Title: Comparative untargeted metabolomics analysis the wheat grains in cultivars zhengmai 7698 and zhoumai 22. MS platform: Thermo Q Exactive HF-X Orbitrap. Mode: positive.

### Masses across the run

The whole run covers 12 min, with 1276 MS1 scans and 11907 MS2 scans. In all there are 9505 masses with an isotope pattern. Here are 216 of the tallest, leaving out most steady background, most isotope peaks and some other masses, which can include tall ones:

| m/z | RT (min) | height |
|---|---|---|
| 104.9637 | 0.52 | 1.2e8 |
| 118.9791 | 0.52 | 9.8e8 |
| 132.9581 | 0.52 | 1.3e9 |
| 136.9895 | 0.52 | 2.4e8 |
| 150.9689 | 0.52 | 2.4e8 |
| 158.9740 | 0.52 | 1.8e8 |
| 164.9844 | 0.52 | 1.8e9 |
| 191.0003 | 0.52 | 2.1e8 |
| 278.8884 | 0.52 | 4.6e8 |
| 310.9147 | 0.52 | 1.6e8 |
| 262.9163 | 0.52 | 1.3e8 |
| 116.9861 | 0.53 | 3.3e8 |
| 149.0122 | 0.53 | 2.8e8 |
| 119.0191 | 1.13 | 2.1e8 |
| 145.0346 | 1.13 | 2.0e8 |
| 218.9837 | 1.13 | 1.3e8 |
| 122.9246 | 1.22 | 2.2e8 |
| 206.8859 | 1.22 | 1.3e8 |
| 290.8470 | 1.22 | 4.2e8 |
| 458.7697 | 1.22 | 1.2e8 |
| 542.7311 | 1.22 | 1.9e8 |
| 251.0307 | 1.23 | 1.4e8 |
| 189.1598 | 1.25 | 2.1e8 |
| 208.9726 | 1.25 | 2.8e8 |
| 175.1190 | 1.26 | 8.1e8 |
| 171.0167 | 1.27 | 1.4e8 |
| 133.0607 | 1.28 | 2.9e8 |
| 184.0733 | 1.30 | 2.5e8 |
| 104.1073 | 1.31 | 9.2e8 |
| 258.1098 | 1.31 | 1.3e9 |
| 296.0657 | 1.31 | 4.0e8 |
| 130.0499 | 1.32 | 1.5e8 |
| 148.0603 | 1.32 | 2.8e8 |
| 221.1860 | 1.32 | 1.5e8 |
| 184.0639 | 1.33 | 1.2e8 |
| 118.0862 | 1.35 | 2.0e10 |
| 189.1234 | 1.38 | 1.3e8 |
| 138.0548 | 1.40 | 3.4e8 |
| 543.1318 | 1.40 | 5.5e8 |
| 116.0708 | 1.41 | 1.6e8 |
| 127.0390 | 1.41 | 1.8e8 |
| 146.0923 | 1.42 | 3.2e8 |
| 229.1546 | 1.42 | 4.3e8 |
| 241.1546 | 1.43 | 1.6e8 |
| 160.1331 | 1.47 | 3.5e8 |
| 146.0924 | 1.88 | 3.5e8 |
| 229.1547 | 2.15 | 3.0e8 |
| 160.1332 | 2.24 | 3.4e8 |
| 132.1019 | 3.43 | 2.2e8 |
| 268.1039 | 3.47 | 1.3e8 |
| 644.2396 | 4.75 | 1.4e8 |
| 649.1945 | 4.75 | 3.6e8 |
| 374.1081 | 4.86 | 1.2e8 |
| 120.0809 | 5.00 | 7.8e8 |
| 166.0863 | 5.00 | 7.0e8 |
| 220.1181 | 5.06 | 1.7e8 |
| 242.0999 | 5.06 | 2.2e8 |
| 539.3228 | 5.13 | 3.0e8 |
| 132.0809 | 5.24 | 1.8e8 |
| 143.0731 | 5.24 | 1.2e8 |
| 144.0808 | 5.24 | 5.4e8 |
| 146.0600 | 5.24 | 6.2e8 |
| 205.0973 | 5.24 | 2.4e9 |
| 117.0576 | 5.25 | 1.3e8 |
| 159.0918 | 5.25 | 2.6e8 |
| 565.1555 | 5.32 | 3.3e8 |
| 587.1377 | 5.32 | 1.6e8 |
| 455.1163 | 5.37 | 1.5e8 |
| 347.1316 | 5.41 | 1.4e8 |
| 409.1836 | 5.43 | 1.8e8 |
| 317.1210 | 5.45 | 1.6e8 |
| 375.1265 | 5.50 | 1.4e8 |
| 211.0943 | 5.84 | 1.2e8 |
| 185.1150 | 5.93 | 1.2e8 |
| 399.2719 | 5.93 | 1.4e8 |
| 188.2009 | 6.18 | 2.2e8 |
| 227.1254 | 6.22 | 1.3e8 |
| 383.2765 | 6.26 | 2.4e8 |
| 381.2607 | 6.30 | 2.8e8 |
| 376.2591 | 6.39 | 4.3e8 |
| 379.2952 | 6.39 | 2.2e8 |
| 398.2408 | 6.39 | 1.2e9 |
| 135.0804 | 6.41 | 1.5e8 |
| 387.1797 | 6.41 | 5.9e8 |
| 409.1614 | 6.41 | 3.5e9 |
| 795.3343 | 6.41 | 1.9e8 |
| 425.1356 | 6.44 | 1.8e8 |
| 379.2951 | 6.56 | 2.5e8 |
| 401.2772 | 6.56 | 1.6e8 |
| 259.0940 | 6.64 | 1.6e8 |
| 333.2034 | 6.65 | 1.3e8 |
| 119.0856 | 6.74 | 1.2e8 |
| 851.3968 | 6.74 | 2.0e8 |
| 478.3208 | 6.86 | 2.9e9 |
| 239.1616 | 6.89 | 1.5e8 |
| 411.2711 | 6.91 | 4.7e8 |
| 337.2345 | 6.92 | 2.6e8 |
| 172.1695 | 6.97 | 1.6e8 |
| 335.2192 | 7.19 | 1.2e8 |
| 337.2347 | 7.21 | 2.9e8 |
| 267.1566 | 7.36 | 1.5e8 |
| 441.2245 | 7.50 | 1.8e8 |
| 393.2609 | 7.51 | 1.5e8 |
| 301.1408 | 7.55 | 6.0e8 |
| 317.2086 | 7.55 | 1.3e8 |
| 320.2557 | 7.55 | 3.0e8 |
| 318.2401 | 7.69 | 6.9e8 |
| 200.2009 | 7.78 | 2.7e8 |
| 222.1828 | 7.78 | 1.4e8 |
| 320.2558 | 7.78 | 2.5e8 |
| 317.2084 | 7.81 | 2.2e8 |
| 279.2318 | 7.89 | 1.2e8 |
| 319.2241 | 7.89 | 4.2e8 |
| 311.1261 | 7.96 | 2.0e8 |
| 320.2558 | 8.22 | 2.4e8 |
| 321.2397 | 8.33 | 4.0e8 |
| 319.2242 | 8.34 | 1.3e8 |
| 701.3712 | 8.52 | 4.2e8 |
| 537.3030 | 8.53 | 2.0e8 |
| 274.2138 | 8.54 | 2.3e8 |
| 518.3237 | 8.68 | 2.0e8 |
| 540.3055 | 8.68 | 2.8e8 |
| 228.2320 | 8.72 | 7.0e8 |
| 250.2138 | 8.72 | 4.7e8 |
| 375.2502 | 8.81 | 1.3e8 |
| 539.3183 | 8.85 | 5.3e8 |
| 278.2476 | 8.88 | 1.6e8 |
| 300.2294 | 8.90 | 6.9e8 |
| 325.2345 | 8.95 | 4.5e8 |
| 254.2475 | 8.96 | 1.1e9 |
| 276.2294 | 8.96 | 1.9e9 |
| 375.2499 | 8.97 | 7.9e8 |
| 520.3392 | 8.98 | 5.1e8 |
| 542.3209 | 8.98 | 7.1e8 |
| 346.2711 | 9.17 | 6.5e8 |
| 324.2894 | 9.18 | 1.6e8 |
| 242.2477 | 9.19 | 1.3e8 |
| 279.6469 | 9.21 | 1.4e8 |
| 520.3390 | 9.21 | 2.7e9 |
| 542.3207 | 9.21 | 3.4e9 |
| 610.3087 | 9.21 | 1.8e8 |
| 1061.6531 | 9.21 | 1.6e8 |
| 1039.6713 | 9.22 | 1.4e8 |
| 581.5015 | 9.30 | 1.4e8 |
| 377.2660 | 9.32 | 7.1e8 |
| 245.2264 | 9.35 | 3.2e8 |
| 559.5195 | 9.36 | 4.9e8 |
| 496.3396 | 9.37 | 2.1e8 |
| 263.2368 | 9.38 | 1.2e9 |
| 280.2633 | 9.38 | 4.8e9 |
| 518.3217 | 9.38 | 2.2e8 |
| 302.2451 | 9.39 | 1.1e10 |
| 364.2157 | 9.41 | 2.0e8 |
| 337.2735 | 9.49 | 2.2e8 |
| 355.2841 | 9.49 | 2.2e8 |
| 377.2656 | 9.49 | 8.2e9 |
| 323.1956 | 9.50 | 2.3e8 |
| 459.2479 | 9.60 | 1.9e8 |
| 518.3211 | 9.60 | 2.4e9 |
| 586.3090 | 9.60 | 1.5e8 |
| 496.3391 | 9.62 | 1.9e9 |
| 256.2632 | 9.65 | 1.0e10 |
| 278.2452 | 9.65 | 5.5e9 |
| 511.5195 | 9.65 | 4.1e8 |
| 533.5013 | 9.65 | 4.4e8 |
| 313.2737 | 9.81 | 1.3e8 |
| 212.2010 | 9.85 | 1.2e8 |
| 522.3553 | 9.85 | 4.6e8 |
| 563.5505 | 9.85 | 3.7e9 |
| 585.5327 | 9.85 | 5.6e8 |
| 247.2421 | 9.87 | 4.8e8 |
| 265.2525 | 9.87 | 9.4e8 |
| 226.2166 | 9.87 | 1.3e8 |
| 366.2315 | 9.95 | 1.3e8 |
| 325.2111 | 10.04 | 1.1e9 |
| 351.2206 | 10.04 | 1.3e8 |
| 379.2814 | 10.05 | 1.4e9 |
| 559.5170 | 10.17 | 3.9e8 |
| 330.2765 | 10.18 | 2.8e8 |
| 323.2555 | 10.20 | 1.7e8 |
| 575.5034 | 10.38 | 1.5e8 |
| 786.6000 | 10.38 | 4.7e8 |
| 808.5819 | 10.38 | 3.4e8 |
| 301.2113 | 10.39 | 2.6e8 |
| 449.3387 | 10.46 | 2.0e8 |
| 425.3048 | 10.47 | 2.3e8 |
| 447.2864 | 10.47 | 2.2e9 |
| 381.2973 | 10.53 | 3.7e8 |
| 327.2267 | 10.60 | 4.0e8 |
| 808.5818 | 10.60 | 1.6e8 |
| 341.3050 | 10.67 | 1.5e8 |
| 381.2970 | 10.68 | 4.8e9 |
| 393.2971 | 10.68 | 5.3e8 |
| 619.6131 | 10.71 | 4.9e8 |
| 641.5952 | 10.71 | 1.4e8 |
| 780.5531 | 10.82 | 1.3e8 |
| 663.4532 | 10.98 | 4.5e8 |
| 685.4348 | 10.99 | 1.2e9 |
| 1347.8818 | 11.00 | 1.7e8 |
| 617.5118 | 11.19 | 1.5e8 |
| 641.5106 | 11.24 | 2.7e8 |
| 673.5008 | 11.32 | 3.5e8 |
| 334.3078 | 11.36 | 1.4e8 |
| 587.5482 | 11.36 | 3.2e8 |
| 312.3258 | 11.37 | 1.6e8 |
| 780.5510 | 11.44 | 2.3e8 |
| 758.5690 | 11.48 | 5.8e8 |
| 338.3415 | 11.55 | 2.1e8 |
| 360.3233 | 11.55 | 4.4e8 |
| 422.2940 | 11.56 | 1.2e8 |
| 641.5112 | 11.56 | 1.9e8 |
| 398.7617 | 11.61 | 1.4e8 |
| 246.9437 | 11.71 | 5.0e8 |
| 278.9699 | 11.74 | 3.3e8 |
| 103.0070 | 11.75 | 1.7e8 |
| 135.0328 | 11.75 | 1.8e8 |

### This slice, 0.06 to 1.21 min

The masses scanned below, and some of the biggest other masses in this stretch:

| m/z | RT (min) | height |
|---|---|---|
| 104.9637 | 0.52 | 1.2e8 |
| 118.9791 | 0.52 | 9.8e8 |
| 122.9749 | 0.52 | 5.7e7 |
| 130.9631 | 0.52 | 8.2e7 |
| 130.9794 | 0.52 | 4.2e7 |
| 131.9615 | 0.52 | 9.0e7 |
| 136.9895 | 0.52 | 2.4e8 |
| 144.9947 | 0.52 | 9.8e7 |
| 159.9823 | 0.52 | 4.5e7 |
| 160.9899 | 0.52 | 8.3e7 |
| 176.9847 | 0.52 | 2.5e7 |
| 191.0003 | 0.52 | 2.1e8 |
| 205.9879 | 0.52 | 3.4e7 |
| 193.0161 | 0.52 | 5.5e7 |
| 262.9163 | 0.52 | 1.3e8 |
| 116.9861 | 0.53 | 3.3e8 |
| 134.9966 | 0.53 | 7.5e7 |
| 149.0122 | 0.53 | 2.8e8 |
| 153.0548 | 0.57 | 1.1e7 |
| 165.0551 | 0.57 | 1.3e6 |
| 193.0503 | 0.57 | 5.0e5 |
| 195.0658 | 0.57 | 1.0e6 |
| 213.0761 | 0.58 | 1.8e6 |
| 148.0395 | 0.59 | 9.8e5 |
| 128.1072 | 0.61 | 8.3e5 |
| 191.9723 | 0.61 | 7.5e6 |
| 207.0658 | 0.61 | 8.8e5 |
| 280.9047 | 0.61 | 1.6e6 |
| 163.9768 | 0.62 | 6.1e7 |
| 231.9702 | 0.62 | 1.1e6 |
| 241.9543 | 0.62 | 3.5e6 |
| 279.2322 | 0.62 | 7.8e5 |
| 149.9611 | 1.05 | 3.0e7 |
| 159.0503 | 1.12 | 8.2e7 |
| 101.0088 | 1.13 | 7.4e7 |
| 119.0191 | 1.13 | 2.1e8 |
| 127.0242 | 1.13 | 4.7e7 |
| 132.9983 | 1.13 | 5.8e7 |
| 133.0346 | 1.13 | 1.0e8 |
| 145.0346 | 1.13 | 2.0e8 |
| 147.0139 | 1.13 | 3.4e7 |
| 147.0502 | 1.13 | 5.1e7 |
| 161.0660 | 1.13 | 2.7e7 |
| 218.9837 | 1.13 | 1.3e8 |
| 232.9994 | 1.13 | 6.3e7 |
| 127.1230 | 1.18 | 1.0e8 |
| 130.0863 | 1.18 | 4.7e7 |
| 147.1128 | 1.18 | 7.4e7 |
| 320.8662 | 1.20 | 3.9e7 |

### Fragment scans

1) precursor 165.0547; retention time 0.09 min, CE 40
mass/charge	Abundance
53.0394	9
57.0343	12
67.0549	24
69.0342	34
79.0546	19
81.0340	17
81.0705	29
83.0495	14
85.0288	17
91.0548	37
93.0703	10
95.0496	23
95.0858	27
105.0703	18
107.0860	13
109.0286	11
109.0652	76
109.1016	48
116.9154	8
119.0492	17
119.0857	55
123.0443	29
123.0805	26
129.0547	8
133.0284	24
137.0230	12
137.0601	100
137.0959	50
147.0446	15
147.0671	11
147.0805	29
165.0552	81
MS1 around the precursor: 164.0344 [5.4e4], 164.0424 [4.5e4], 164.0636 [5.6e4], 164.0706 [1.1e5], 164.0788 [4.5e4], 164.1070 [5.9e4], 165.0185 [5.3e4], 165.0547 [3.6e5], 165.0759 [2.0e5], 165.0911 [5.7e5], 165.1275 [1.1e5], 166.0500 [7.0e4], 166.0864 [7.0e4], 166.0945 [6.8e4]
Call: Best ion formula, uncertain: C9H9O3+. Estimated probability 0.63. The spectrum may be mixed.
Peak formulas, by exact mass: 165.0552 = C9H9O3+ (precursor); 147.0446 = C9H7O2+ loss of H2O; 137.0601 = C8H9O2+ loss of CO; 137.0230 = C7H5O3+ loss of C2H4; 133.0284 = C8H5O2+ loss of CH4O; 123.0443 = C7H7O2+ loss of C2H2O; 119.0492 = C8H7O+ loss of CH2O2; 109.0652 = C7H9O+ loss of C2O2; 109.0286 = C6H5O2+ loss of C3H4O; 95.0496 = C6H7O+ loss of C3H2O2; 93.0703 = C7H9+ loss of C2O3; 91.0548 = C7H7+ loss of C2H2O3; 85.0288 = C4H5O2+ loss of C5H4O; 83.0495 = C5H7O+ loss of C4H2O2; 81.0705 = C6H9+ loss of C3O3; 81.0340 = C5H5O+ loss of C4H4O2; 79.0546 = C6H7+ loss of C3H2O3; 69.0342 = C4H5O+ loss of C5H4O2; 67.0549 = C5H7+ loss of C4H2O3; 57.0343 = C3H5O+; 53.0394 = C4H5+

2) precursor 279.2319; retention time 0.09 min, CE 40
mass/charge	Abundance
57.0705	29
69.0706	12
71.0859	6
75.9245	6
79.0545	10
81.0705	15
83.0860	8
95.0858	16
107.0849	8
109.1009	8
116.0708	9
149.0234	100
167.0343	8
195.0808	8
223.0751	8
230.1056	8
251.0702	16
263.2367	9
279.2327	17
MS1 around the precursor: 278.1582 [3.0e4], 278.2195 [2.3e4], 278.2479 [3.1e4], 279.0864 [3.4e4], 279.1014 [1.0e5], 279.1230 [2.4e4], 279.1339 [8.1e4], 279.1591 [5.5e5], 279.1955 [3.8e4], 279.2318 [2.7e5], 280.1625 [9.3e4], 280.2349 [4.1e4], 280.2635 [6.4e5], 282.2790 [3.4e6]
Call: Ion formula C18H31O2+; adduct and structure open. The spectrum may be mixed.

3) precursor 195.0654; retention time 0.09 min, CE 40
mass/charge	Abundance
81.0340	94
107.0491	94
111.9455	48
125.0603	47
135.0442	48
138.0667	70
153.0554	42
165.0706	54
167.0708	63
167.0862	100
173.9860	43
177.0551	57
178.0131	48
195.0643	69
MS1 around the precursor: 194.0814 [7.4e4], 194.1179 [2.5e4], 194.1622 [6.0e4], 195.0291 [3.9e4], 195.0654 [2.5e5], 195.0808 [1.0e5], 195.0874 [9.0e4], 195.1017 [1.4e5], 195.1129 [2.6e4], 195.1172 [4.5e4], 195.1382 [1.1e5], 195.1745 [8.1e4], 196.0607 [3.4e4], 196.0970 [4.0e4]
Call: Best ion formula, uncertain: C10H11O4+. Estimated probability 0.74. The spectrum may be mixed.
Peak formulas, by exact mass: 195.0643 = C10H11O4+ (precursor); 177.0551 = C10H9O3+ loss of H2O; 167.0708 = C9H11O3+ loss of CO; 153.0554 = C8H9O3+ loss of C2H2O; 135.0442 = C8H7O2+ loss of C2H4O2; 125.0603 = C7H9O2+ loss of C3H2O2; 107.0491 = C7H7O+ loss of C3H4O3; 81.0340 = C5H5O+

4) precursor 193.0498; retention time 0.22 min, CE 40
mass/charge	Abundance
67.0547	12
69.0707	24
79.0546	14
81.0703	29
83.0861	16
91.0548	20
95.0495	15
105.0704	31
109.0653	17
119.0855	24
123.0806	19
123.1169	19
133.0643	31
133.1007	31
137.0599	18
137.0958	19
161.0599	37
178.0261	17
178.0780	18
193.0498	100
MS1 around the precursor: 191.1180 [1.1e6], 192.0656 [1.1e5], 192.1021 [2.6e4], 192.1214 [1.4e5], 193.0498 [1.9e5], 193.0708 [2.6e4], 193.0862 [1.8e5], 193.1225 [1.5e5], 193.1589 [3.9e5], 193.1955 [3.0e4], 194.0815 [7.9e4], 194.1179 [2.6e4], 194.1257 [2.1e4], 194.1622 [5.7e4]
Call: Best ion formula, uncertain: C10H9O4+. The spectrum may be mixed.

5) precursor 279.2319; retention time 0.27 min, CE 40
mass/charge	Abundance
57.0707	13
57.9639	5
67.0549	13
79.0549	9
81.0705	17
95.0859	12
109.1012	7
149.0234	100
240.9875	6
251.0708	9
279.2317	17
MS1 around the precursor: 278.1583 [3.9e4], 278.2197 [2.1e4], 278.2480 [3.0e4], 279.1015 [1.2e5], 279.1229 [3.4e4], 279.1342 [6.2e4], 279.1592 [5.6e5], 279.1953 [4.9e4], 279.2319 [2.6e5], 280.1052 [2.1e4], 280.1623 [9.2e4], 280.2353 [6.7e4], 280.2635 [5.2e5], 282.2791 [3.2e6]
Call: Ion formula C18H31O2+; adduct and structure open. The spectrum may be mixed.

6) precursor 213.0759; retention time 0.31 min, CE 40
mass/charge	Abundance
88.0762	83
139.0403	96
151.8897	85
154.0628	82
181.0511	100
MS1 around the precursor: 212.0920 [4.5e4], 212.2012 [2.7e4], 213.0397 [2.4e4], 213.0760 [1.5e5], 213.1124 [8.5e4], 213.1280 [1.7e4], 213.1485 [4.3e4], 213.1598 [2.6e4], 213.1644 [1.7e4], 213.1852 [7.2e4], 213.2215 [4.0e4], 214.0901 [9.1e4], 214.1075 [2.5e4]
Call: Best ion formula, uncertain: C10H13O5+. The spectrum may be mixed.

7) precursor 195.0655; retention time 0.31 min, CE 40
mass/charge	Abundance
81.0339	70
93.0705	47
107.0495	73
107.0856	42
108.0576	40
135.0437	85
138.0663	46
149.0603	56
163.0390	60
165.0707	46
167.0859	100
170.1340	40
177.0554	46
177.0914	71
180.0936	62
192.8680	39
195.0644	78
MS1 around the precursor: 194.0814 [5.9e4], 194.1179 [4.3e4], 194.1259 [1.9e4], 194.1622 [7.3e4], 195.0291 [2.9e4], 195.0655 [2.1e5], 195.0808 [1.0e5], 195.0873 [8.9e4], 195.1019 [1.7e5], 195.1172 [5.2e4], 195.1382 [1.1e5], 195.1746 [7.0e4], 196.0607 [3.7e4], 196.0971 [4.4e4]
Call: Ion formula C10H11O4+; adduct and structure open. Estimated probability 1.00. The spectrum may be mixed.
Possible structures for C10H10O4 [M+H]+ (probability): 0.34 Methyl 2,5-dihydroxycinnamate, COC(=O)C=Cc1cc(O)ccc1O; 0.66 something else
Peak formulas, by exact mass: 195.0644 = C10H11O4+ (precursor); 177.0554 = C10H9O3+ loss of H2O; 163.0390 = C9H7O3+ loss of CH4O; 149.0603 = C9H9O2+ loss of CH2O2; 135.0437 = C8H7O2+ loss of C2H4O2; 108.0576 = C7H8O+•; 107.0856 = C8H11+ loss of C2O4; 107.0495 = C7H7O+ loss of C3H4O3; 93.0705 = C7H9+; 81.0339 = C5H5O+

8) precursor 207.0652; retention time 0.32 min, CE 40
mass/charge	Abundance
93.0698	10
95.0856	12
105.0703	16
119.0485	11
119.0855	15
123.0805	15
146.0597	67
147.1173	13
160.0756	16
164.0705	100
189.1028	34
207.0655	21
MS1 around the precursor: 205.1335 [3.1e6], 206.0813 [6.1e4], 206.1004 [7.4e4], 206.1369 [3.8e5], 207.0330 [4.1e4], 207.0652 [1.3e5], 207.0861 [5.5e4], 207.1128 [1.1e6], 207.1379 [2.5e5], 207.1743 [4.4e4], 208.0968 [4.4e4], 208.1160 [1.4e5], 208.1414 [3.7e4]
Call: Best ion formula, uncertain: C11H11O4+. This ion alone may not settle the call. The spectrum may be mixed.

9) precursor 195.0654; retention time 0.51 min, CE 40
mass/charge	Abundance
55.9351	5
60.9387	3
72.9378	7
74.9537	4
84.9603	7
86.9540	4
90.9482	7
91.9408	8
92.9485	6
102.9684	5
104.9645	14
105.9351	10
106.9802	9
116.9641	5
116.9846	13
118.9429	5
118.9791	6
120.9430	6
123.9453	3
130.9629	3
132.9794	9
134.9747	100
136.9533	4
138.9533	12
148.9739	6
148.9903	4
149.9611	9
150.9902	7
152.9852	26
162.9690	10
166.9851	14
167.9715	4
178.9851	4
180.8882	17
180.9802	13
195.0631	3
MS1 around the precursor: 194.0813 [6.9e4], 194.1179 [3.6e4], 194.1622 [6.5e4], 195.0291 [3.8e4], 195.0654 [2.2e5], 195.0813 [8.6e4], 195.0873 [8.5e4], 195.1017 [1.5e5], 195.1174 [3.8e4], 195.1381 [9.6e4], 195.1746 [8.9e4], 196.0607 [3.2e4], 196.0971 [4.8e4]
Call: Ion formula C10H11O4+; adduct and structure open. A better scan would help confirm this. Some main peaks are unassigned, so the spectrum may be mixed. The spectrum may be mixed.

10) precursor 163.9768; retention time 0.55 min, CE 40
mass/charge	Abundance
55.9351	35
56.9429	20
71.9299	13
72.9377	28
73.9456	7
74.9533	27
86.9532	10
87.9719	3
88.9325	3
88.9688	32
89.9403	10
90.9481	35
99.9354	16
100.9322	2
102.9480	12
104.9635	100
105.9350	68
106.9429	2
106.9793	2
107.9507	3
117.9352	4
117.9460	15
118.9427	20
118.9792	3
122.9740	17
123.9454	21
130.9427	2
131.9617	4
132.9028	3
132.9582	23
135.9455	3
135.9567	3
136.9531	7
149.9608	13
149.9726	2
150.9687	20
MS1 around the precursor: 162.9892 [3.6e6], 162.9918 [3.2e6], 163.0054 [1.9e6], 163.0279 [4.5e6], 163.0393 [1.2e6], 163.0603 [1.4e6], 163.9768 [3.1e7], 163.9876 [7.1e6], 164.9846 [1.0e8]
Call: Likely inorganic or metal-containing ion. Estimated probability 0.80.

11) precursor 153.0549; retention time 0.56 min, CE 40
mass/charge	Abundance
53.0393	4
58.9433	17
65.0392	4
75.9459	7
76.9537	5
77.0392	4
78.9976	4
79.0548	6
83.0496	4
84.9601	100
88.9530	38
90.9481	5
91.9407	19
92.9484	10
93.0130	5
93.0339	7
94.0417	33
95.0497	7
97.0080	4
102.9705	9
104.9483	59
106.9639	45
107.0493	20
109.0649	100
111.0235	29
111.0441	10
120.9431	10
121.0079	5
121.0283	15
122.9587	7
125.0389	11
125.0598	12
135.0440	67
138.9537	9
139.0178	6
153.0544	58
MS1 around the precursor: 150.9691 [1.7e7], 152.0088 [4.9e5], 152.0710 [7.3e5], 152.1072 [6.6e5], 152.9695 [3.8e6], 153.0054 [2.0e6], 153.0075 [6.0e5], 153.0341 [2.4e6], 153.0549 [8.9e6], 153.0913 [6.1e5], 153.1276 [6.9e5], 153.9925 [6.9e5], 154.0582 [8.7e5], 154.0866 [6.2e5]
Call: Likely formula C8H8O3 ([M+H]+, ion C8H9O3+). Some main peaks are unassigned, so the spectrum may be mixed. The spectrum may be mixed.

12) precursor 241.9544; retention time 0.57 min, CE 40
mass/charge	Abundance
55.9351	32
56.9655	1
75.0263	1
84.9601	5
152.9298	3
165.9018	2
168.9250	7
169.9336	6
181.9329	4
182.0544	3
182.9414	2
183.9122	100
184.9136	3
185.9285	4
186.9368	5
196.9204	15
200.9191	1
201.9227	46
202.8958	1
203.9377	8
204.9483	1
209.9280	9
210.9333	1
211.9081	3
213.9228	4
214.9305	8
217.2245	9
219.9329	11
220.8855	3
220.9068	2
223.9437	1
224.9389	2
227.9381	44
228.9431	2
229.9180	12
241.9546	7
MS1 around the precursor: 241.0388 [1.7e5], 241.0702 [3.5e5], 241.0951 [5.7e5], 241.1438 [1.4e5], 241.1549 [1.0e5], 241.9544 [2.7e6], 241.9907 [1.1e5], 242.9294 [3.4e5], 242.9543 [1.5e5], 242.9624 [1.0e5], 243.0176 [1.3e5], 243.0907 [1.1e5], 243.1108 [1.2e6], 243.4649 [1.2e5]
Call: Likely inorganic or metal-containing ion. Estimated probability 0.80.

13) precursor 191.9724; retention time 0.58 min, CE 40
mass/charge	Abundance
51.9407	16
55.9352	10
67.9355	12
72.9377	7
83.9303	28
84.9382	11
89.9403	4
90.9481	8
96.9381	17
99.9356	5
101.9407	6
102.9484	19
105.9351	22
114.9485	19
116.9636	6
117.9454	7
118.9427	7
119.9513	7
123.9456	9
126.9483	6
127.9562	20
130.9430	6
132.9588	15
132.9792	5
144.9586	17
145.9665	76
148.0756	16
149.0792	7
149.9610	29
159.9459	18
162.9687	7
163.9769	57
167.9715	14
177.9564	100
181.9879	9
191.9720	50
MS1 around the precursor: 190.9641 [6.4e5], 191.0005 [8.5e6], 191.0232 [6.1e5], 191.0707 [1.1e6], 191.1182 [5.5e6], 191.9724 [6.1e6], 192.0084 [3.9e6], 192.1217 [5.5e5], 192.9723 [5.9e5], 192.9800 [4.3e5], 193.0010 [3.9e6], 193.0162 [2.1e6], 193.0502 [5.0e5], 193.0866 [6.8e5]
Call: Likely inorganic or metal-containing ion. Estimated probability 0.80.

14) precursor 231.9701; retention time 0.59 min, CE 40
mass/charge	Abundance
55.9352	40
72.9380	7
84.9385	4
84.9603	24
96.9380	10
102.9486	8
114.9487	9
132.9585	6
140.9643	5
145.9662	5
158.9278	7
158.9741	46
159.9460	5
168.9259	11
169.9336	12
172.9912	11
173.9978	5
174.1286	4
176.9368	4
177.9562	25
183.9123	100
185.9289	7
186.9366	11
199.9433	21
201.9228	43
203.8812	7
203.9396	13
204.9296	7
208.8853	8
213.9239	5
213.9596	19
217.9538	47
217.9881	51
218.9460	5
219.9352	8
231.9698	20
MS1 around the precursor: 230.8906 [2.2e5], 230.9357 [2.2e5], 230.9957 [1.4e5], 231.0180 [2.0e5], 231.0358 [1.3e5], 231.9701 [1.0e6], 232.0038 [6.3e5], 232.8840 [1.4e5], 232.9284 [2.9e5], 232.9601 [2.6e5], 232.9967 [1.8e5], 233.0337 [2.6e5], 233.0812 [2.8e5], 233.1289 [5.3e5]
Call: Likely inorganic or metal-containing ion. Estimated probability 0.80.

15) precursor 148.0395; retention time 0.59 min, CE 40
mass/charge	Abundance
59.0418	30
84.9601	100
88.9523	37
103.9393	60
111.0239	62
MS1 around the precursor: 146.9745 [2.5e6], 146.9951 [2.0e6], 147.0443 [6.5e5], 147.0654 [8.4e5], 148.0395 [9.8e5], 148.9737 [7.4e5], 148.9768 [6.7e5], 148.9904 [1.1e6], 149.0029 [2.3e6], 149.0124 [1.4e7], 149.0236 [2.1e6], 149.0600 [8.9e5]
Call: Best ion formula, uncertain: C8H6NO2+. Some main peaks are unassigned, so the spectrum may be mixed. The spectrum may be mixed.

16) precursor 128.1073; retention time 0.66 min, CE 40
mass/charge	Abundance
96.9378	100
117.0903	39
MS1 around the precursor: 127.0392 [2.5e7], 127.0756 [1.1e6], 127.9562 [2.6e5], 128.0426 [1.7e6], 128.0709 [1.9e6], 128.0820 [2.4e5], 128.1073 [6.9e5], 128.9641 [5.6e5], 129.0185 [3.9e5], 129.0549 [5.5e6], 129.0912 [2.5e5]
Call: Ion formula C7H14NO+; adduct and structure open. A better scan would help confirm this. Some main peaks are unassigned, so the spectrum may be mixed. The spectrum may be mixed.

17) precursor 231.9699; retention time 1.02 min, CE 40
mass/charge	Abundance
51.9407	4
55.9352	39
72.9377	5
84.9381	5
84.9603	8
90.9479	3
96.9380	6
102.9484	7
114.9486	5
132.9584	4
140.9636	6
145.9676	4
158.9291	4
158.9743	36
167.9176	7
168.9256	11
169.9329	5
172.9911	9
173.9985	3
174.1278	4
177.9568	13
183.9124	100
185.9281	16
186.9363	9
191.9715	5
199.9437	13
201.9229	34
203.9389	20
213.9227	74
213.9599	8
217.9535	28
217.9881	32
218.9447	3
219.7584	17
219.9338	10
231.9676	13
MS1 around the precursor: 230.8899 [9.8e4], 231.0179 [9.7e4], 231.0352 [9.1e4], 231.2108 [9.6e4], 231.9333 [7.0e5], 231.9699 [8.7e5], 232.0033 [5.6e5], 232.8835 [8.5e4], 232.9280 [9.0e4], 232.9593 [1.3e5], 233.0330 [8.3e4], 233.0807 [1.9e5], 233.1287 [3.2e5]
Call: Likely inorganic or metal-containing ion. Estimated probability 0.80. The spectrum may be mixed.

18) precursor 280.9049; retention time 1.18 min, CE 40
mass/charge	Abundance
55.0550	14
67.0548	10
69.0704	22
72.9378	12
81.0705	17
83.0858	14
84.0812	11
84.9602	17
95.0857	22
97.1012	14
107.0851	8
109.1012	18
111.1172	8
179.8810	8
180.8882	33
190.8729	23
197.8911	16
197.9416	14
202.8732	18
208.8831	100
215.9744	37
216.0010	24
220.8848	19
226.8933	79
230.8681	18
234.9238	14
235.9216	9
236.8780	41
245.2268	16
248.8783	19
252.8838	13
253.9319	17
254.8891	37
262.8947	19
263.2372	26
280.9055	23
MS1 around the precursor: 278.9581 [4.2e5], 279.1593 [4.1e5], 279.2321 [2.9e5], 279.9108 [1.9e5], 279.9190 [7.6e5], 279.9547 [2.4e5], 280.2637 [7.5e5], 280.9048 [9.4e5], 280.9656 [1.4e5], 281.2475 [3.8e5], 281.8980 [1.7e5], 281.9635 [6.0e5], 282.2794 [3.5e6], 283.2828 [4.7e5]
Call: Likely inorganic or metal-containing ion. Estimated probability 0.80. The spectrum may be mixed.

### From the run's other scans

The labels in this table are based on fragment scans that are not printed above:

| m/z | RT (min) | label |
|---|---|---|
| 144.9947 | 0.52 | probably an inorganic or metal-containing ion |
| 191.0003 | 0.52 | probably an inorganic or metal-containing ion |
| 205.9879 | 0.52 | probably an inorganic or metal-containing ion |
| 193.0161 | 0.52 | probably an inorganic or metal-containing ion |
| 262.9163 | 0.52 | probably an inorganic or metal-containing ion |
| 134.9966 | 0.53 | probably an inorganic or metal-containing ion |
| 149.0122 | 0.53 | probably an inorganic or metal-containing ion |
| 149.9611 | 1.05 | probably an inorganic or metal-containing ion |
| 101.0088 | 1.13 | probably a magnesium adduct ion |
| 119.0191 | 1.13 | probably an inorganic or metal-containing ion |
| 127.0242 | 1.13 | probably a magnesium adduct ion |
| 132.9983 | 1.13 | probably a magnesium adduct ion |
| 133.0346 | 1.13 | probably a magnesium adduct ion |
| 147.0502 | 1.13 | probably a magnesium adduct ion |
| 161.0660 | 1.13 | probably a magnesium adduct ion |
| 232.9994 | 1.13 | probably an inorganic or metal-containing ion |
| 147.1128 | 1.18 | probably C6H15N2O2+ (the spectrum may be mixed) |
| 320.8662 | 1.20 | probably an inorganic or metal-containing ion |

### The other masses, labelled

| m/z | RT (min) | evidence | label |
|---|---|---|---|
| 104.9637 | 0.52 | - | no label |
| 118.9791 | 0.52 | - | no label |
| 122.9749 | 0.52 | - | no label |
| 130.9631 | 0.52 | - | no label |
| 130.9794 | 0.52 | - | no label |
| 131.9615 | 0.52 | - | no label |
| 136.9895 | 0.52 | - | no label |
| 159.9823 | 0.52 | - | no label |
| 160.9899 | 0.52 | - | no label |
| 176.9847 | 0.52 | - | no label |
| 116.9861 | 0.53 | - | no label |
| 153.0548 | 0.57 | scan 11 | probably C8H8O3 [M+H]+ (the spectrum may be mixed) |
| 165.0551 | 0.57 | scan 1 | tentatively C9H9O3+ (the spectrum may be mixed) |
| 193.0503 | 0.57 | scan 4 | tentatively C10H9O4+ (the spectrum may be mixed) |
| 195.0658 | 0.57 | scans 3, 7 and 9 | tentatively C10H11O4+ (the spectrum may be mixed) |
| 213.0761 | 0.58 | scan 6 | tentatively C10H13O5+ (the spectrum may be mixed) |
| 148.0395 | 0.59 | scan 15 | tentatively C8H6NO2+ (the spectrum may be mixed) |
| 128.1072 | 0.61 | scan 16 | probably C7H14NO+ (the spectrum may be mixed) |
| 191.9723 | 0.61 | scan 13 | probably an inorganic or metal-containing ion |
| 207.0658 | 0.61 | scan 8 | tentatively C11H11O4+ (the spectrum may be mixed) |
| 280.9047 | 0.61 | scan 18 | probably an inorganic or metal-containing ion |
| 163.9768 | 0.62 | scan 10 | probably an inorganic or metal-containing ion |
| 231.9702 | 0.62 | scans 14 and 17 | probably an inorganic or metal-containing ion |
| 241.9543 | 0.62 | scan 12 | probably an inorganic or metal-containing ion |
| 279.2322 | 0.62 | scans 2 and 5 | probably C18H31O2+ (the spectrum may be mixed) |
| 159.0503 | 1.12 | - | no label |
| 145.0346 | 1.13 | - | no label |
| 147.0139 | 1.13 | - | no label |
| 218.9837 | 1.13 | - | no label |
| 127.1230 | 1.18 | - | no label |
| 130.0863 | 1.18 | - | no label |